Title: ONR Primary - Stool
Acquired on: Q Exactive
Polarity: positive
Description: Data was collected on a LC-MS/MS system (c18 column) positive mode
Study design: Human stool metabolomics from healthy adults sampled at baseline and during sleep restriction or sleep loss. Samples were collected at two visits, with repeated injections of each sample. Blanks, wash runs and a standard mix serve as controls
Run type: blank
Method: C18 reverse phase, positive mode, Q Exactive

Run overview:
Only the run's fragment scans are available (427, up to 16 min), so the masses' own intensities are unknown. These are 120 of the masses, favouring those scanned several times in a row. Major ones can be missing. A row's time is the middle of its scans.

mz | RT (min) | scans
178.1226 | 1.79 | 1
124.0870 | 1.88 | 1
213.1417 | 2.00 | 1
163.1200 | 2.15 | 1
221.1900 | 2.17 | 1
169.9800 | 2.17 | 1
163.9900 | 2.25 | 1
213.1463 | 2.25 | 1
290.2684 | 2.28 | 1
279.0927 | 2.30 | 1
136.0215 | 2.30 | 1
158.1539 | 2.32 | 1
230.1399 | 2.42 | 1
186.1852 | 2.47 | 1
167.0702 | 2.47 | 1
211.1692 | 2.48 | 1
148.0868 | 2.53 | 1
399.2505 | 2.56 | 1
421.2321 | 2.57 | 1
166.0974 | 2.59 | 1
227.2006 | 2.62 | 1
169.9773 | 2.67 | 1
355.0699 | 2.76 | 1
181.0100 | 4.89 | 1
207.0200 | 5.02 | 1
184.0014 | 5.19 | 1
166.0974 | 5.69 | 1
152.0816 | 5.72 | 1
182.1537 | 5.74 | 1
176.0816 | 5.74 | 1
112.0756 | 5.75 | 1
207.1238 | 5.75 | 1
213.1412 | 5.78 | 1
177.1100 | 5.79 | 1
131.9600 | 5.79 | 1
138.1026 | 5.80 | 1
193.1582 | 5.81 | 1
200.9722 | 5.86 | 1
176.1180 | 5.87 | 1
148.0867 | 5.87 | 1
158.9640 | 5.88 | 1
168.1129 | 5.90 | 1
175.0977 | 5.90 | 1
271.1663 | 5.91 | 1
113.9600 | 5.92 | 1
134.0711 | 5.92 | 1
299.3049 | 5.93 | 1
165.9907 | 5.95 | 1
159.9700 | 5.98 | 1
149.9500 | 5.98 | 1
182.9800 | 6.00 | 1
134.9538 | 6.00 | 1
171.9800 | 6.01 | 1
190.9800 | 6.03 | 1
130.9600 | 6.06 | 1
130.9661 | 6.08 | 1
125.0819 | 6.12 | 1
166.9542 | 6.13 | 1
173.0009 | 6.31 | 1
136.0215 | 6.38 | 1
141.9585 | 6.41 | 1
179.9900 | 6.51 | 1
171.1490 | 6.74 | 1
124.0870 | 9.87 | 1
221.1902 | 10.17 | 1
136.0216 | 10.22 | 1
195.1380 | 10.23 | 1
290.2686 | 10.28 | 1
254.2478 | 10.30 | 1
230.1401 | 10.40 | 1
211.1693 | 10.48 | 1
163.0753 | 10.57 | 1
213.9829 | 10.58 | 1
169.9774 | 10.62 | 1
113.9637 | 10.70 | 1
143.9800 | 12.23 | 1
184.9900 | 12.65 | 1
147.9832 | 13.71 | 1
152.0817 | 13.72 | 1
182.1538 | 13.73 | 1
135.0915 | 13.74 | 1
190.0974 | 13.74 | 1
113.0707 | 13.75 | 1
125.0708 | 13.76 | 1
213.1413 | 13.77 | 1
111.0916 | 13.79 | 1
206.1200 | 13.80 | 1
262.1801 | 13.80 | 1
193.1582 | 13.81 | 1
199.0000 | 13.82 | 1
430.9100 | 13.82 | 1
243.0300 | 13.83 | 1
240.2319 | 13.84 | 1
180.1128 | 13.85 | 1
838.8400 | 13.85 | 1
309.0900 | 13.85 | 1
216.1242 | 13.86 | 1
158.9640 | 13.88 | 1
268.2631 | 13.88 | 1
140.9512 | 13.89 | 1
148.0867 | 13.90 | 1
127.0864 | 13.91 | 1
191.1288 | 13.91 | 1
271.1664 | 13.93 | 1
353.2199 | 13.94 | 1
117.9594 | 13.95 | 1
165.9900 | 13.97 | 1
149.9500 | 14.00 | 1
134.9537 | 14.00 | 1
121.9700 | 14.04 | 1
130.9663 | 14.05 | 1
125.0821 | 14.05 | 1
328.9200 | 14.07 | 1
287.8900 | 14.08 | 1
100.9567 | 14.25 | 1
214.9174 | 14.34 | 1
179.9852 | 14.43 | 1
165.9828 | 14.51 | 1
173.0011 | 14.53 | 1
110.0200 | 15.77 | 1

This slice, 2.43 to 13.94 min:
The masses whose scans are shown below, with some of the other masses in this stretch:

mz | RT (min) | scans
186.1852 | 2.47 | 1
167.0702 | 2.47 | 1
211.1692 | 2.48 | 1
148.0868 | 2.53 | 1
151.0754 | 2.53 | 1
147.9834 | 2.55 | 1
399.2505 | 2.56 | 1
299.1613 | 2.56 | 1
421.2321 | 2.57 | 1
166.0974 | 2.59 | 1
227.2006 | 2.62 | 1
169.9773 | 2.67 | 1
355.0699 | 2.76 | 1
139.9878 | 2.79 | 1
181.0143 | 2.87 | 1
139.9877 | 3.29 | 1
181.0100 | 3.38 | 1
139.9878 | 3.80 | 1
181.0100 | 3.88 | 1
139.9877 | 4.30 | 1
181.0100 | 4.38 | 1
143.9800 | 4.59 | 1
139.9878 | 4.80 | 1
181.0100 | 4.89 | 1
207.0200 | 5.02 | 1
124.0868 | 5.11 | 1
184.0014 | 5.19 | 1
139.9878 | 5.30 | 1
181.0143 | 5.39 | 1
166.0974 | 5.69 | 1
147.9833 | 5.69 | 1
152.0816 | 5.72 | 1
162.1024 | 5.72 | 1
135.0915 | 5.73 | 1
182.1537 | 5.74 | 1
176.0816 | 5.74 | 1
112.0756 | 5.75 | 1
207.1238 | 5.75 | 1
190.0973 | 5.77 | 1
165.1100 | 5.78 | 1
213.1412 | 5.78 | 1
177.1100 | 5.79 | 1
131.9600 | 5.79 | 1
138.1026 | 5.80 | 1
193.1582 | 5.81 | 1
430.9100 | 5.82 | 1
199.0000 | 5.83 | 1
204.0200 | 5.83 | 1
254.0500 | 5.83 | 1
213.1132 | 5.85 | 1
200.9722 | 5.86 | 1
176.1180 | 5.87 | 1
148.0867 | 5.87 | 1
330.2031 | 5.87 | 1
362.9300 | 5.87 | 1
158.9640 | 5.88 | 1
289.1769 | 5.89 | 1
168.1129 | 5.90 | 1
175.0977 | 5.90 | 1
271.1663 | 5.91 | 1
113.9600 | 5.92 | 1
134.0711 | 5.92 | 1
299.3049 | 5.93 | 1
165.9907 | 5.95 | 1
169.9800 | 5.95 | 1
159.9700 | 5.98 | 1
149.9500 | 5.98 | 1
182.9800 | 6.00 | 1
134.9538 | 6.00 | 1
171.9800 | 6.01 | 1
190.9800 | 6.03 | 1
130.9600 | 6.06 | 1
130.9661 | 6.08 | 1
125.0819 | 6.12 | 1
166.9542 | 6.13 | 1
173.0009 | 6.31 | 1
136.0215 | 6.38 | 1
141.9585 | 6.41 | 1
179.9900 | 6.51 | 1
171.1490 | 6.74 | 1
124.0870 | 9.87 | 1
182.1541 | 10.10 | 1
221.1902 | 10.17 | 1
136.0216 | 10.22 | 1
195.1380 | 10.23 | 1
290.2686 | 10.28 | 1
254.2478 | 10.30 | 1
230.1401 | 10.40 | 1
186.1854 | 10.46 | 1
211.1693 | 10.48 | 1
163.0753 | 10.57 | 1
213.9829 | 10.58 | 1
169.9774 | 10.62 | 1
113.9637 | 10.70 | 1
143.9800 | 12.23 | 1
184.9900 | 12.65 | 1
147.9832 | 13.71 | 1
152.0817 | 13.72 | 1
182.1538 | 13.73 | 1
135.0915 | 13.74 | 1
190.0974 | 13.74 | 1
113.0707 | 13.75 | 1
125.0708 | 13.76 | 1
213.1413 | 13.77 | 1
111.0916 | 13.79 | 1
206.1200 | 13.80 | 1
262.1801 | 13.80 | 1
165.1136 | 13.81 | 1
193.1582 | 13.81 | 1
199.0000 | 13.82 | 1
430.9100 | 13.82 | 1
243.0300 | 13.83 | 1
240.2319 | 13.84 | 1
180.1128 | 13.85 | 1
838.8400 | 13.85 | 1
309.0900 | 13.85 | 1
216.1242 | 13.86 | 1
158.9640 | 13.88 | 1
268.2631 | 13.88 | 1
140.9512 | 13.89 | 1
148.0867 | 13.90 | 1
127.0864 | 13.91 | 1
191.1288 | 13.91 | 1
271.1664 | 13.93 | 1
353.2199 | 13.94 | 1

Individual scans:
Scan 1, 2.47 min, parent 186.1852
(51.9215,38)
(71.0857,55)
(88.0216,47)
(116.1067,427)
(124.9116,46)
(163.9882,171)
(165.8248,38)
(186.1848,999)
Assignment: Likely formula C11H23NO ([M+H]+, ion C11H24NO+).
Structure candidates for C11H23NO [M+H]+, most likely first: CCC(C)CNC(=O)C(C)C(C)C (in silico) 0.13; 3-methyl-N-(2-methylbutyl)pentanamide, CCC(C)CNC(=O)CC(C)CC 0.07; N-[(2S)-2-methylbutyl]hexanamide, CCCCCC(=O)NCC(C)CC 0.06; N-pentylhexanamide, CCCCCNC(=O)CCCCC 0.05; other 0.69
Peak formulas, by exact mass: m/z 71.0857 C5H11+; m/z 116.1067 C6H14NO+ loss of C5H10; m/z 186.1848 C11H24NO+ (precursor)

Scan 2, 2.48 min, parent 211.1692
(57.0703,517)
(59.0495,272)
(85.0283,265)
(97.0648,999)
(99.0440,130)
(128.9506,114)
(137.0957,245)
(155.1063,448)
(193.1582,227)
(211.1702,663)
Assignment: Composition C13H23O2+; not identified further.
Peak formulas, by exact mass: m/z 57.0703 C4H9+; m/z 59.0495 C3H7O+; m/z 85.0283 C4H5O2+; m/z 97.0648 C6H9O+; m/z 99.0440 C5H7O2+; m/z 137.0957 C9H13O+ loss of C4H10O; m/z 155.1063 C9H15O2+ loss of C4H8; m/z 193.1582 C13H21O+ loss of H2O; m/z 211.1702 C13H23O2+ (precursor)

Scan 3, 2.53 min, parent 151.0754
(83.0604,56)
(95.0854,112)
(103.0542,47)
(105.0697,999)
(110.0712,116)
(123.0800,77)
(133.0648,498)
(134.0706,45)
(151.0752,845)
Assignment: Likely formula C9H10O2 ([M+H]+, ion C9H11O2+).
Peak formulas, by exact mass: m/z 95.0854 C7H11+ loss of C2O2; m/z 103.0542 C8H7+ loss of CH4O2; m/z 105.0697 C8H9+ loss of CH2O2; m/z 123.0800 C8H11O+ loss of CO; m/z 133.0648 C9H9O+ loss of H2O; m/z 151.0752 C9H11O2+ (precursor)

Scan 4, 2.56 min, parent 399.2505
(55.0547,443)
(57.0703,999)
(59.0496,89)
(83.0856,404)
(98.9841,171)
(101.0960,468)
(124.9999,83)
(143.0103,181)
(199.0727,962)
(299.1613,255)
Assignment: Tentatively Tri(butoxyethyl)phosphate, CCCCOCCOP(=O)(OCCOCCCC)OCCOCCCC (C18H39O7P, [M+H]+).
Structure candidates for C18H39O7P [M+H]+, most likely first: Tri(butoxyethyl)phosphate, CCCCOCCOP(=O)(OCCOCCCC)OCCOCCCC 0.52; other 0.48
Peak formulas, by exact mass: m/z 55.0547 C4H7+; m/z 57.0703 C4H9+; m/z 59.0496 C3H7O+; m/z 83.0856 C6H11+; m/z 98.9841 H4O4P+; m/z 101.0960 C6H13O+; m/z 124.9999 C2H6O4P+; m/z 143.0103 C2H8O5P+; m/z 199.0727 C6H16O5P+; m/z 299.1613 C12H28O6P+

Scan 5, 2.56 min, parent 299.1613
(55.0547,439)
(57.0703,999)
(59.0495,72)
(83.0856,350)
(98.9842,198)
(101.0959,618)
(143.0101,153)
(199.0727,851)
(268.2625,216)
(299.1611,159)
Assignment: [M+H]+, C12H27O6P, CCCCOCCOP(=O)(O)OCCOCCCC, Bis(2-butoxyethyl) hydrogen phosphate [level 2].
Peak formulas, by exact mass: m/z 55.0547 C4H7+; m/z 57.0703 C4H9+ from *CCCC; m/z 59.0495 C3H7O+; m/z 83.0856 C6H11+; m/z 98.9842 H4O4P+; m/z 101.0959 C6H13O+ from *CCOCCCC; m/z 143.0101 C2H8O5P+; m/z 199.0727 C6H16O5P+ from *OP(=O)(O)OCCOCCCC; m/z 299.1611 C12H28O6P+ (precursor)

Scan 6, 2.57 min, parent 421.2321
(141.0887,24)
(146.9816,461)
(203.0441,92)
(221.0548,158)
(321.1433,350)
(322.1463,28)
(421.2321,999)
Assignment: Comes out with scan 4, and together they fit one molecule, C18H39O7P, as [M+H]+ there and [M+Na]+ here. So this ion is probably C18H39NaO7P+.
Peak formulas, by exact mass: m/z 141.0887 C6H14NaO2+; m/z 146.9816 C2H5NaO4P+; m/z 203.0441 C6H13NaO4P+; m/z 221.0548 C6H15NaO5P+; m/z 321.1433 C12H27NaO6P+; m/z 421.2321 C18H39NaO7P+ (precursor)

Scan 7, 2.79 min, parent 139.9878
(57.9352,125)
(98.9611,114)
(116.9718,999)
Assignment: Likely inorganic or metal-containing ion.

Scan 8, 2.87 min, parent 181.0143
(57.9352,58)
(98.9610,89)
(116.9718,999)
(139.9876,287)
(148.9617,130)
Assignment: Likely inorganic or metal-containing ion.

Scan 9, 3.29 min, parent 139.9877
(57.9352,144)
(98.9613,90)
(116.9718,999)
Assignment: Likely inorganic or metal-containing ion.

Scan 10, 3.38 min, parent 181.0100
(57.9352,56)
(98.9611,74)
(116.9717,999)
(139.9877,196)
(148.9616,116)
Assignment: Likely inorganic or metal-containing ion.

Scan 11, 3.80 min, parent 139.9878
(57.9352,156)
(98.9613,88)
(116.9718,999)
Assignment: Likely inorganic or metal-containing ion.

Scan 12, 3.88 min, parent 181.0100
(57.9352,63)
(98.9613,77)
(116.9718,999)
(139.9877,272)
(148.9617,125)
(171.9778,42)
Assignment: Likely inorganic or metal-containing ion.

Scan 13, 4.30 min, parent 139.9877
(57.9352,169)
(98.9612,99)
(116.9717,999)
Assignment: Likely inorganic or metal-containing ion.

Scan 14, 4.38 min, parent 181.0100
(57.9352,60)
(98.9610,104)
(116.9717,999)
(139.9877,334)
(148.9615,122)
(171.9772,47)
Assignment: Likely inorganic or metal-containing ion.

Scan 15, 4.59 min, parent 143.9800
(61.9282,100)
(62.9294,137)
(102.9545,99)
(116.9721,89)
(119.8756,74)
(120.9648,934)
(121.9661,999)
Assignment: Likely inorganic or metal-containing ion.

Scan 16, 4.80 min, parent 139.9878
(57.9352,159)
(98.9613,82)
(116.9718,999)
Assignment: Likely inorganic or metal-containing ion.

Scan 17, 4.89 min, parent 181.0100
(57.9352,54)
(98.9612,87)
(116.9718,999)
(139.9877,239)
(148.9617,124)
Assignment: Likely inorganic or metal-containing ion.

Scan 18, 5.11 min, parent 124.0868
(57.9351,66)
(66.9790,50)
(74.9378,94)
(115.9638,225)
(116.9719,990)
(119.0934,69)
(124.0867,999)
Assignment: Likely inorganic or metal-containing ion.

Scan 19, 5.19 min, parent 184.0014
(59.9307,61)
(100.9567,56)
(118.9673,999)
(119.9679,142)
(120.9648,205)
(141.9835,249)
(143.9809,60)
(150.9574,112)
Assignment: Likely inorganic or metal-containing ion.

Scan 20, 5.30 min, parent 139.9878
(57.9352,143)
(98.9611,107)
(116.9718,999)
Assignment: Likely inorganic or metal-containing ion.

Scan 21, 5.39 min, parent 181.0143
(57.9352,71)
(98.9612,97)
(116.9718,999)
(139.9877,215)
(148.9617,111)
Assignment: Likely inorganic or metal-containing ion.

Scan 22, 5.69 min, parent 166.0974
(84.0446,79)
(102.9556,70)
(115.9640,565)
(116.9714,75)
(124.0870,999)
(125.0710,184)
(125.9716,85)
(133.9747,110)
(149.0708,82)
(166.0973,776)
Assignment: Composition C8H12N3O+; not identified further. This scan alone may not settle the call.
Peak formulas, by exact mass: m/z 84.0446 C4H6NO+ loss of C4H6N2; m/z 124.0870 C6H10N3+ loss of C2H2O; m/z 125.0710 C6H9N2O+ loss of C2H3N; m/z 149.0708 C8H9N2O+ loss of NH3; m/z 166.0973 C8H12N3O+ (precursor)

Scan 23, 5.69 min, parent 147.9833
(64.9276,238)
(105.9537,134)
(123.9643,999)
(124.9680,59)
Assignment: Likely inorganic or metal-containing ion.

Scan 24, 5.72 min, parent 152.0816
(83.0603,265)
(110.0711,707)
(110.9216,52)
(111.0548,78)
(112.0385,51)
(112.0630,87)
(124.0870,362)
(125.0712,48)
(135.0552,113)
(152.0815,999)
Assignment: Composition C7H10N3O+; not identified further.
Peak formulas, by exact mass: m/z 83.0603 C4H7N2+ loss of C3H3NO; m/z 110.0711 C5H8N3+ loss of C2H2O; m/z 111.0548 C5H7N2O+ loss of C2H3N; m/z 124.0870 C6H10N3+ loss of CO; m/z 125.0712 C6H9N2O+ loss of HCN; m/z 135.0552 C7H7N2O+ loss of NH3; m/z 152.0815 C7H10N3O+ (precursor)

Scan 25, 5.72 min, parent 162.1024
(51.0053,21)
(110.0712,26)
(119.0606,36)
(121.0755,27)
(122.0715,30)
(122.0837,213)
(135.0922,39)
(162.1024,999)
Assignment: Composition C9H12N3+; not identified further.
Peak formulas, by exact mass: m/z 110.0712 C5H8N3+ loss of C4H4; m/z 119.0606 C7H7N2+ loss of C2H5N; m/z 121.0755 C7H9N2+ loss of C2H3N; m/z 122.0715 C6H8N3+ loss of C3H4; m/z 122.0837 C7H10N2+•; m/z 135.0922 C8H11N2+ loss of HCN; m/z 162.1024 C9H12N3+ (precursor)

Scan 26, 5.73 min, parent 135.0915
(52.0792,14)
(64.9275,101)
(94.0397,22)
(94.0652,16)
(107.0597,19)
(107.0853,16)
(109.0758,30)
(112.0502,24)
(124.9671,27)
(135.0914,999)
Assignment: Best ion formula, uncertain: C8H11N2+.

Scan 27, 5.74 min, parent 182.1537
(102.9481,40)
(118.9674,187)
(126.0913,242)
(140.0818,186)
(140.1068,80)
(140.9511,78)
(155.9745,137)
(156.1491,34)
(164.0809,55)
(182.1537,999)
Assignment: Likely formula C11H19NO ([M+H]+, ion C11H20NO+).

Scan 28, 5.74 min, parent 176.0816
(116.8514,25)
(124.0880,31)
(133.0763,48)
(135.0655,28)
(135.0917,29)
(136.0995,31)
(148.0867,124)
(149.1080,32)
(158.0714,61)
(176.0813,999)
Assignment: Likely formula C9H9N3O ([M+H]+, ion C9H10N3O+).
Structure candidates for C9H9N3O [M+H]+, most likely first: CC1CC12C(=O)Nc1nccnc12 0.20; 3,5-dimethylpyrrolo[2,3-b]pyrazine-7-carbaldehyde, Cc1cnc2c(C=O)cn(C)c2n1 0.10; 2,6-dimethyl-4H-pyrido[2,3-b]pyrazin-3-one, Cc1ccc2nc(C)c(=O)[nH]c2n1 0.08; N-(3-methylbenzimidazol-4-yl)formamide, Cn1cnc2cccc(NC=O)c21 0.06; other 0.56
Peak formulas, by exact mass: m/z 133.0763 C8H9N2+ loss of HNCO; m/z 148.0867 C8H10N3+ loss of CO; m/z 158.0714 C9H8N3+ loss of H2O; m/z 176.0813 C9H10N3O+ (precursor)

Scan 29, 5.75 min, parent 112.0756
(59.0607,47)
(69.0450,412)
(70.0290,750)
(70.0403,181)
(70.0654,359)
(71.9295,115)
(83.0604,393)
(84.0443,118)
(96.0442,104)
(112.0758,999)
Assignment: Likely formula C6H9NO ([M+H]+, ion C6H10NO+).
Peak formulas, by exact mass: m/z 70.0290 C3H4NO+ loss of C3H6; m/z 70.0654 C4H8N+ loss of C2H2O; m/z 84.0443 C4H6NO+ loss of C2H4; m/z 96.0442 C5H6NO+ loss of CH4; m/z 112.0758 C6H10NO+ (precursor)

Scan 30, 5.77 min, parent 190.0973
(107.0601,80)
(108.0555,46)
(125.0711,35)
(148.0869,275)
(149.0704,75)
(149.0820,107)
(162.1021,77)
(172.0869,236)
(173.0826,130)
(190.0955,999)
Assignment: Precursor loses H2O to 172.0869, CO to 162.1021, C2H2O to 148.0869.

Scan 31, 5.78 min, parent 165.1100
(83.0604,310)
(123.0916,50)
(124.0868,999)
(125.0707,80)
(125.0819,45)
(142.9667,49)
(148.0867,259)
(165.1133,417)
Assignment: No confident match or formula.

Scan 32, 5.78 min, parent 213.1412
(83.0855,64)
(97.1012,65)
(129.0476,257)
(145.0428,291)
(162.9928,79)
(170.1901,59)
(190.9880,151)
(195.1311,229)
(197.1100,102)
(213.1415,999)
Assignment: Precursor loses H2O to 195.1311.

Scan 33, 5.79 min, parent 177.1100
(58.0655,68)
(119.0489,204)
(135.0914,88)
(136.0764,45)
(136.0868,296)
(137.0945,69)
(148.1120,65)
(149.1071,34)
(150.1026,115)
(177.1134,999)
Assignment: Not annotated.

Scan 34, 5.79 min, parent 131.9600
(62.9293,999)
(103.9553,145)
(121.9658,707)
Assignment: Likely inorganic or metal-containing ion.

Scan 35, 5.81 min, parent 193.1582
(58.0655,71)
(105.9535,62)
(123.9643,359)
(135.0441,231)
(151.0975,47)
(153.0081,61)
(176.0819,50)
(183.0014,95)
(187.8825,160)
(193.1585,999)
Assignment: Best ion formula, uncertain: C13H21O+. This ion alone may not settle the call.

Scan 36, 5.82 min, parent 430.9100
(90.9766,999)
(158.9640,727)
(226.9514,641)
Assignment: Likely salt cluster ion.

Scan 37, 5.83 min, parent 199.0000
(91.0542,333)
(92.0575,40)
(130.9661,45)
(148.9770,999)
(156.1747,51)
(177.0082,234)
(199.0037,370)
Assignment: Not annotated.

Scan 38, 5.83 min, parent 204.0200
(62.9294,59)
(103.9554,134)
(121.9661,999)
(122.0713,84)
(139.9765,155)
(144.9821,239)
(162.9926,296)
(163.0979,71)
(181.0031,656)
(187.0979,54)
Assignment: Likely metal adduct ion.

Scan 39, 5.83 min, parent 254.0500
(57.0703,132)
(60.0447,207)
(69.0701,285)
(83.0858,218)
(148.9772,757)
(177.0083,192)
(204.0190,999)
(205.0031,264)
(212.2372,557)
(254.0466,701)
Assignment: Likely iron adduct ion: FeC7H20NO3S+.

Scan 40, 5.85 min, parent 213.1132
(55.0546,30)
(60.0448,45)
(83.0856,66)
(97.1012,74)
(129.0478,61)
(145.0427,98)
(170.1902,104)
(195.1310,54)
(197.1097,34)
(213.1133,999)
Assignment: Best ion formula, uncertain: C12H13N4+. This ion alone may not settle the call.

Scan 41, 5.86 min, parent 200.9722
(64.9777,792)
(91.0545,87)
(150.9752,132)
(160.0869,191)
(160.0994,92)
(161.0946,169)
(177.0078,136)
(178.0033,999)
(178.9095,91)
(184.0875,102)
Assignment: Likely inorganic or metal-containing ion. This scan alone may not settle the call.

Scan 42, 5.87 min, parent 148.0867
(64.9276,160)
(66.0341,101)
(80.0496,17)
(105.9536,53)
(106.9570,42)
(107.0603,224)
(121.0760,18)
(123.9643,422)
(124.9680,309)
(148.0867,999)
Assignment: Best ion formula, uncertain: C8H10N3+.

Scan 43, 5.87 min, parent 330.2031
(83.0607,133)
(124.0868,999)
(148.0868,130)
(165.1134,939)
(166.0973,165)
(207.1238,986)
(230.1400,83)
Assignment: Composition C16H24N7O+; not identified further. This ion alone may not settle the call.
Peak formulas, by exact mass: m/z 83.0607 C4H7N2+; m/z 124.0868 C6H10N3+; m/z 148.0868 C8H10N3+; m/z 165.1134 C8H13N4+; m/z 166.0973 C8H12N3O+; m/z 207.1238 C10H15N4O+; m/z 230.1400 C12H16N5+

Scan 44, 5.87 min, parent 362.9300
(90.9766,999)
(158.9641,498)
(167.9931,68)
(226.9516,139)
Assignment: Likely salt cluster ion.

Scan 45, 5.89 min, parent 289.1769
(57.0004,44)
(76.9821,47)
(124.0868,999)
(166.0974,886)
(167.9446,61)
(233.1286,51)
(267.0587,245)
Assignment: Likely formula C14H20N6O ([M+H]+, ion C14H21N6O+).
Peak formulas, by exact mass: m/z 124.0868 C6H10N3+; m/z 166.0974 C8H12N3O+

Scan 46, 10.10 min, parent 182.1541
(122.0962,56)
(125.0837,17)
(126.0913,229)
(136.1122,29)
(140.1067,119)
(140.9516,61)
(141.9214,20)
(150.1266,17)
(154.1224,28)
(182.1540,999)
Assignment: Composition C11H20NO+; not identified further.
Peak formulas, by exact mass: m/z 122.0962 C8H12N+ loss of C3H8O; m/z 126.0913 C7H12NO+ loss of C4H8; m/z 136.1122 C9H14N+ loss of C2H6O; m/z 140.1067 C8H14NO+ loss of C3H6; m/z 154.1224 C9H16NO+ loss of C2H4; m/z 182.1540 C11H20NO+ (precursor)

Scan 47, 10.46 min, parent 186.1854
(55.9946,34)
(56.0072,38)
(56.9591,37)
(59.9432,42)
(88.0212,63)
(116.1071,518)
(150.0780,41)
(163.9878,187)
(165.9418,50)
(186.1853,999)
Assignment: Likely formula C11H23NO ([M+H]+, ion C11H24NO+).
Structure candidates for C11H23NO [M+H]+, most likely first: CCC(C)CNC(=O)C(C)C(C)C (in silico) 0.13; 3-methyl-N-(2-methylbutyl)pentanamide, CCC(C)CNC(=O)CC(C)CC 0.07; N-[(2S)-2-methylbutyl]hexanamide, CCCCCC(=O)NCC(C)CC 0.06; N-pentylhexanamide, CCCCCNC(=O)CCCCC 0.05; other 0.69
Peak formulas, by exact mass: m/z 116.1071 C6H14NO+ loss of C5H10; m/z 186.1853 C11H24NO+ (precursor)

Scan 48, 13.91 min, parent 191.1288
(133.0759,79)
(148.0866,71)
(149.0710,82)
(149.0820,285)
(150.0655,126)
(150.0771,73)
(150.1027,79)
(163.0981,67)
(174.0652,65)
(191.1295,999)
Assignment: Composition C10H15N4+; not identified further.
Peak formulas, by exact mass: m/z 133.0759 C8H9N2+ loss of C2H6N2; m/z 148.0866 C8H10N3+ loss of C2H5N; m/z 149.0820 C7H9N4+ loss of C3H6; m/z 150.1027 C8H12N3+ loss of C2H3N; m/z 163.0981 C8H11N4+ loss of C2H4; m/z 191.1295 C10H15N4+ (precursor)

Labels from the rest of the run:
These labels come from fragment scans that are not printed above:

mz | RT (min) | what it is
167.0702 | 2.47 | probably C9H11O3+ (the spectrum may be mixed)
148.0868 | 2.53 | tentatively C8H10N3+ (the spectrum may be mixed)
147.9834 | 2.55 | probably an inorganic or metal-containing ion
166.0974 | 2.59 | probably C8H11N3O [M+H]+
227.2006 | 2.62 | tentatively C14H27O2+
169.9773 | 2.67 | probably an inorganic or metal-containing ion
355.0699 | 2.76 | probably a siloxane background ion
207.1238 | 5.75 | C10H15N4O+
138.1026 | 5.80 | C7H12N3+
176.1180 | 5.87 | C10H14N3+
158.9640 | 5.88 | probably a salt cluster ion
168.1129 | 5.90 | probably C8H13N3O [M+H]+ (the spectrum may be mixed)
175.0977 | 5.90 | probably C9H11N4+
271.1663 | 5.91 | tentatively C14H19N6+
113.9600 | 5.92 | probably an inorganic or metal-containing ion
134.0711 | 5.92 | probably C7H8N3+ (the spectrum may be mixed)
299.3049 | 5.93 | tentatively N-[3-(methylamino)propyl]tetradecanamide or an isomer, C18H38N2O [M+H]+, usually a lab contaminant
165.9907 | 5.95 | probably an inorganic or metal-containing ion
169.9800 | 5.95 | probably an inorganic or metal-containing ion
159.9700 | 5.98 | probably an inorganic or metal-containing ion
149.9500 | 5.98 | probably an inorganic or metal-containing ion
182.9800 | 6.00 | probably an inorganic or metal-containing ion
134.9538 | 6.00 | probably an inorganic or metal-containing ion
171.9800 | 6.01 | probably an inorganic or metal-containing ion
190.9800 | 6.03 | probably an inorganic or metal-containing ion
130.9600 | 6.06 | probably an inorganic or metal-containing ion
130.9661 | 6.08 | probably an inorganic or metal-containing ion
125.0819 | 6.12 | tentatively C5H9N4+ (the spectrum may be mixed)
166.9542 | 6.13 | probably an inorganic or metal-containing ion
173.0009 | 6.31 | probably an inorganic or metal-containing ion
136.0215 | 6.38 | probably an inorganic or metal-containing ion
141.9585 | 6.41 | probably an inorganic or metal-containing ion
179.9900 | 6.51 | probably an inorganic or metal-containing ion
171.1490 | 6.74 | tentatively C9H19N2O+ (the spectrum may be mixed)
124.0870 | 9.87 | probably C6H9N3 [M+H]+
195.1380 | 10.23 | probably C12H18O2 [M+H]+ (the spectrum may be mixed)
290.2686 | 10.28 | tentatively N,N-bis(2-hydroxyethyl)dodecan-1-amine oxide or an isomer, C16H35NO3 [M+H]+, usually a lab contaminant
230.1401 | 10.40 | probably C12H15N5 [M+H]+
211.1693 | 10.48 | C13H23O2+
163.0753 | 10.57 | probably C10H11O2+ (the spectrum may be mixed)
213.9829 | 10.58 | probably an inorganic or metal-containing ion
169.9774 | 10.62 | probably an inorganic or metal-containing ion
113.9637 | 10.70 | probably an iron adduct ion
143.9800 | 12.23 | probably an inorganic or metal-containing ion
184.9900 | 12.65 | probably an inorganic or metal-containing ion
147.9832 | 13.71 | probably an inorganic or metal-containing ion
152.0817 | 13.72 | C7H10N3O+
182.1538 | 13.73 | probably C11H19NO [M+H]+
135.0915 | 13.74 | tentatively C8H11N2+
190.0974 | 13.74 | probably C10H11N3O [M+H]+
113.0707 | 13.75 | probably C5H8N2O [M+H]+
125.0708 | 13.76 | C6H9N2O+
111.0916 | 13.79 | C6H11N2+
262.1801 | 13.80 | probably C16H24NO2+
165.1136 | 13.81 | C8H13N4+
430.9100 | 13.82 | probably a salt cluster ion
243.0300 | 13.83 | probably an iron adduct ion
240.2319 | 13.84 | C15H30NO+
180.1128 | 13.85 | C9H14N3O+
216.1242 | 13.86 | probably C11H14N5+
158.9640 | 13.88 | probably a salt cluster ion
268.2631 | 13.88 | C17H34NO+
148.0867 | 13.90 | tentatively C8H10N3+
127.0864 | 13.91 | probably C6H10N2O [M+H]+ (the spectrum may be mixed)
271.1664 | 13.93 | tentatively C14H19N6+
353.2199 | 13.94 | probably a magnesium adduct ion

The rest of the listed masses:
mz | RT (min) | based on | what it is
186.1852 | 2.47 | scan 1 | probably C11H23NO [M+H]+
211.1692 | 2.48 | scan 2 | C13H23O2+
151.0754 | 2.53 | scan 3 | probably C9H10O2 [M+H]+
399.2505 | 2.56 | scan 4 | tentatively Tri(butoxyethyl)phosphate, C18H39O7P [M+H]+, usually a lab contaminant
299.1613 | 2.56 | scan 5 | putatively Bis(2-butoxyethyl) hydrogen phosphate, C12H27O6P [M+H]+, usually a lab contaminant
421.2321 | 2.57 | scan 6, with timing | probably [M+Na]+ of the molecule that gives 399.2505 (tentatively Tri(butoxyethyl)phosphate), usually a lab contaminant
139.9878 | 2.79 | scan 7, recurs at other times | probably an inorganic or metal-containing ion (perhaps background, or a peak's tail)
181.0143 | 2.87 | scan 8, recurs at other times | probably an inorganic or metal-containing ion (perhaps background, or a peak's tail)
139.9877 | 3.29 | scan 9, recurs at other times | probably an inorganic or metal-containing ion (perhaps background, or a peak's tail)
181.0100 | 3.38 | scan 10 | probably an inorganic or metal-containing ion
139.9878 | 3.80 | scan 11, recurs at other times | probably an inorganic or metal-containing ion (perhaps background, or a peak's tail)
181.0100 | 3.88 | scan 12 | probably an inorganic or metal-containing ion
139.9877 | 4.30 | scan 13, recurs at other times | probably an inorganic or metal-containing ion (perhaps background, or a peak's tail)
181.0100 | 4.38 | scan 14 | probably an inorganic or metal-containing ion
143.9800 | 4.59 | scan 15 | probably an inorganic or metal-containing ion
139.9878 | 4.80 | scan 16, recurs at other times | probably an inorganic or metal-containing ion (perhaps background, or a peak's tail)
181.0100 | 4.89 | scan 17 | probably an inorganic or metal-containing ion
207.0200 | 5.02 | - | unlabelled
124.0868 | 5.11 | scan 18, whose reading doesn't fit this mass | unlabelled
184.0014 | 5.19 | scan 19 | probably an inorganic or metal-containing ion
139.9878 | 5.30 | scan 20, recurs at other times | probably an inorganic or metal-containing ion (perhaps background, or a peak's tail)
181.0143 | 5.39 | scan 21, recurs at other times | probably an inorganic or metal-containing ion (perhaps background, or a peak's tail)
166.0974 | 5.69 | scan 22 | probably C8H12N3O+
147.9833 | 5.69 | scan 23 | probably an inorganic or metal-containing ion
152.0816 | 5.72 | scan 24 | C7H10N3O+
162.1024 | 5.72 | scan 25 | C9H12N3+
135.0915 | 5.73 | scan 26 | tentatively C8H11N2+
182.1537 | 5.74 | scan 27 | probably C11H19NO [M+H]+
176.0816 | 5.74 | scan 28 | probably C9H9N3O [M+H]+
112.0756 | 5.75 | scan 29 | probably C6H9NO [M+H]+
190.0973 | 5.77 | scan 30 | unlabelled
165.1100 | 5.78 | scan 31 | unlabelled
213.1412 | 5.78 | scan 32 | unlabelled
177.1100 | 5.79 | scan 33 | unlabelled
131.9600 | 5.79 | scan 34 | probably an inorganic or metal-containing ion
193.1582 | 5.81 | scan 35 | tentatively C13H21O+
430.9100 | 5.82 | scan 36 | probably a salt cluster ion
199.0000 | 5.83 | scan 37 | unlabelled
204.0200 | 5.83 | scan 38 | probably a metal adduct ion
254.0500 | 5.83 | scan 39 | probably an iron adduct ion
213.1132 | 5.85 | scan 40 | tentatively C12H13N4+
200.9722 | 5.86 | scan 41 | probably an inorganic or metal-containing ion
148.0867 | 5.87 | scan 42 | tentatively C8H10N3+
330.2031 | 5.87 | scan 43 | probably C16H24N7O+
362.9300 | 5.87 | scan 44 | probably a salt cluster ion
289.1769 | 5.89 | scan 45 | probably C14H20N6O [M+H]+
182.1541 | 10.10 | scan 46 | C11H20NO+
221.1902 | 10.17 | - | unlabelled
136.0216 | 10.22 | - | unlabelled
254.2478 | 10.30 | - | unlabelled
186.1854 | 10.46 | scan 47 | probably C11H23NO [M+H]+
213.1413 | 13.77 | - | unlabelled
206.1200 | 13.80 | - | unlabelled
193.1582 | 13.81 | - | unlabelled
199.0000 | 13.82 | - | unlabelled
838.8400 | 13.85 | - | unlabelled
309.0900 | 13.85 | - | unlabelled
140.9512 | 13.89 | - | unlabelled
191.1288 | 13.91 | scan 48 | C10H15N4+

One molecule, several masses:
- At 2.56 min, 2 masses probably come from one molecule, tentatively Tri(butoxyethyl)phosphate (C18H39O7P), usually a lab contaminant: 399.2505 [M+H]+ and 421.2321 [M+Na]+.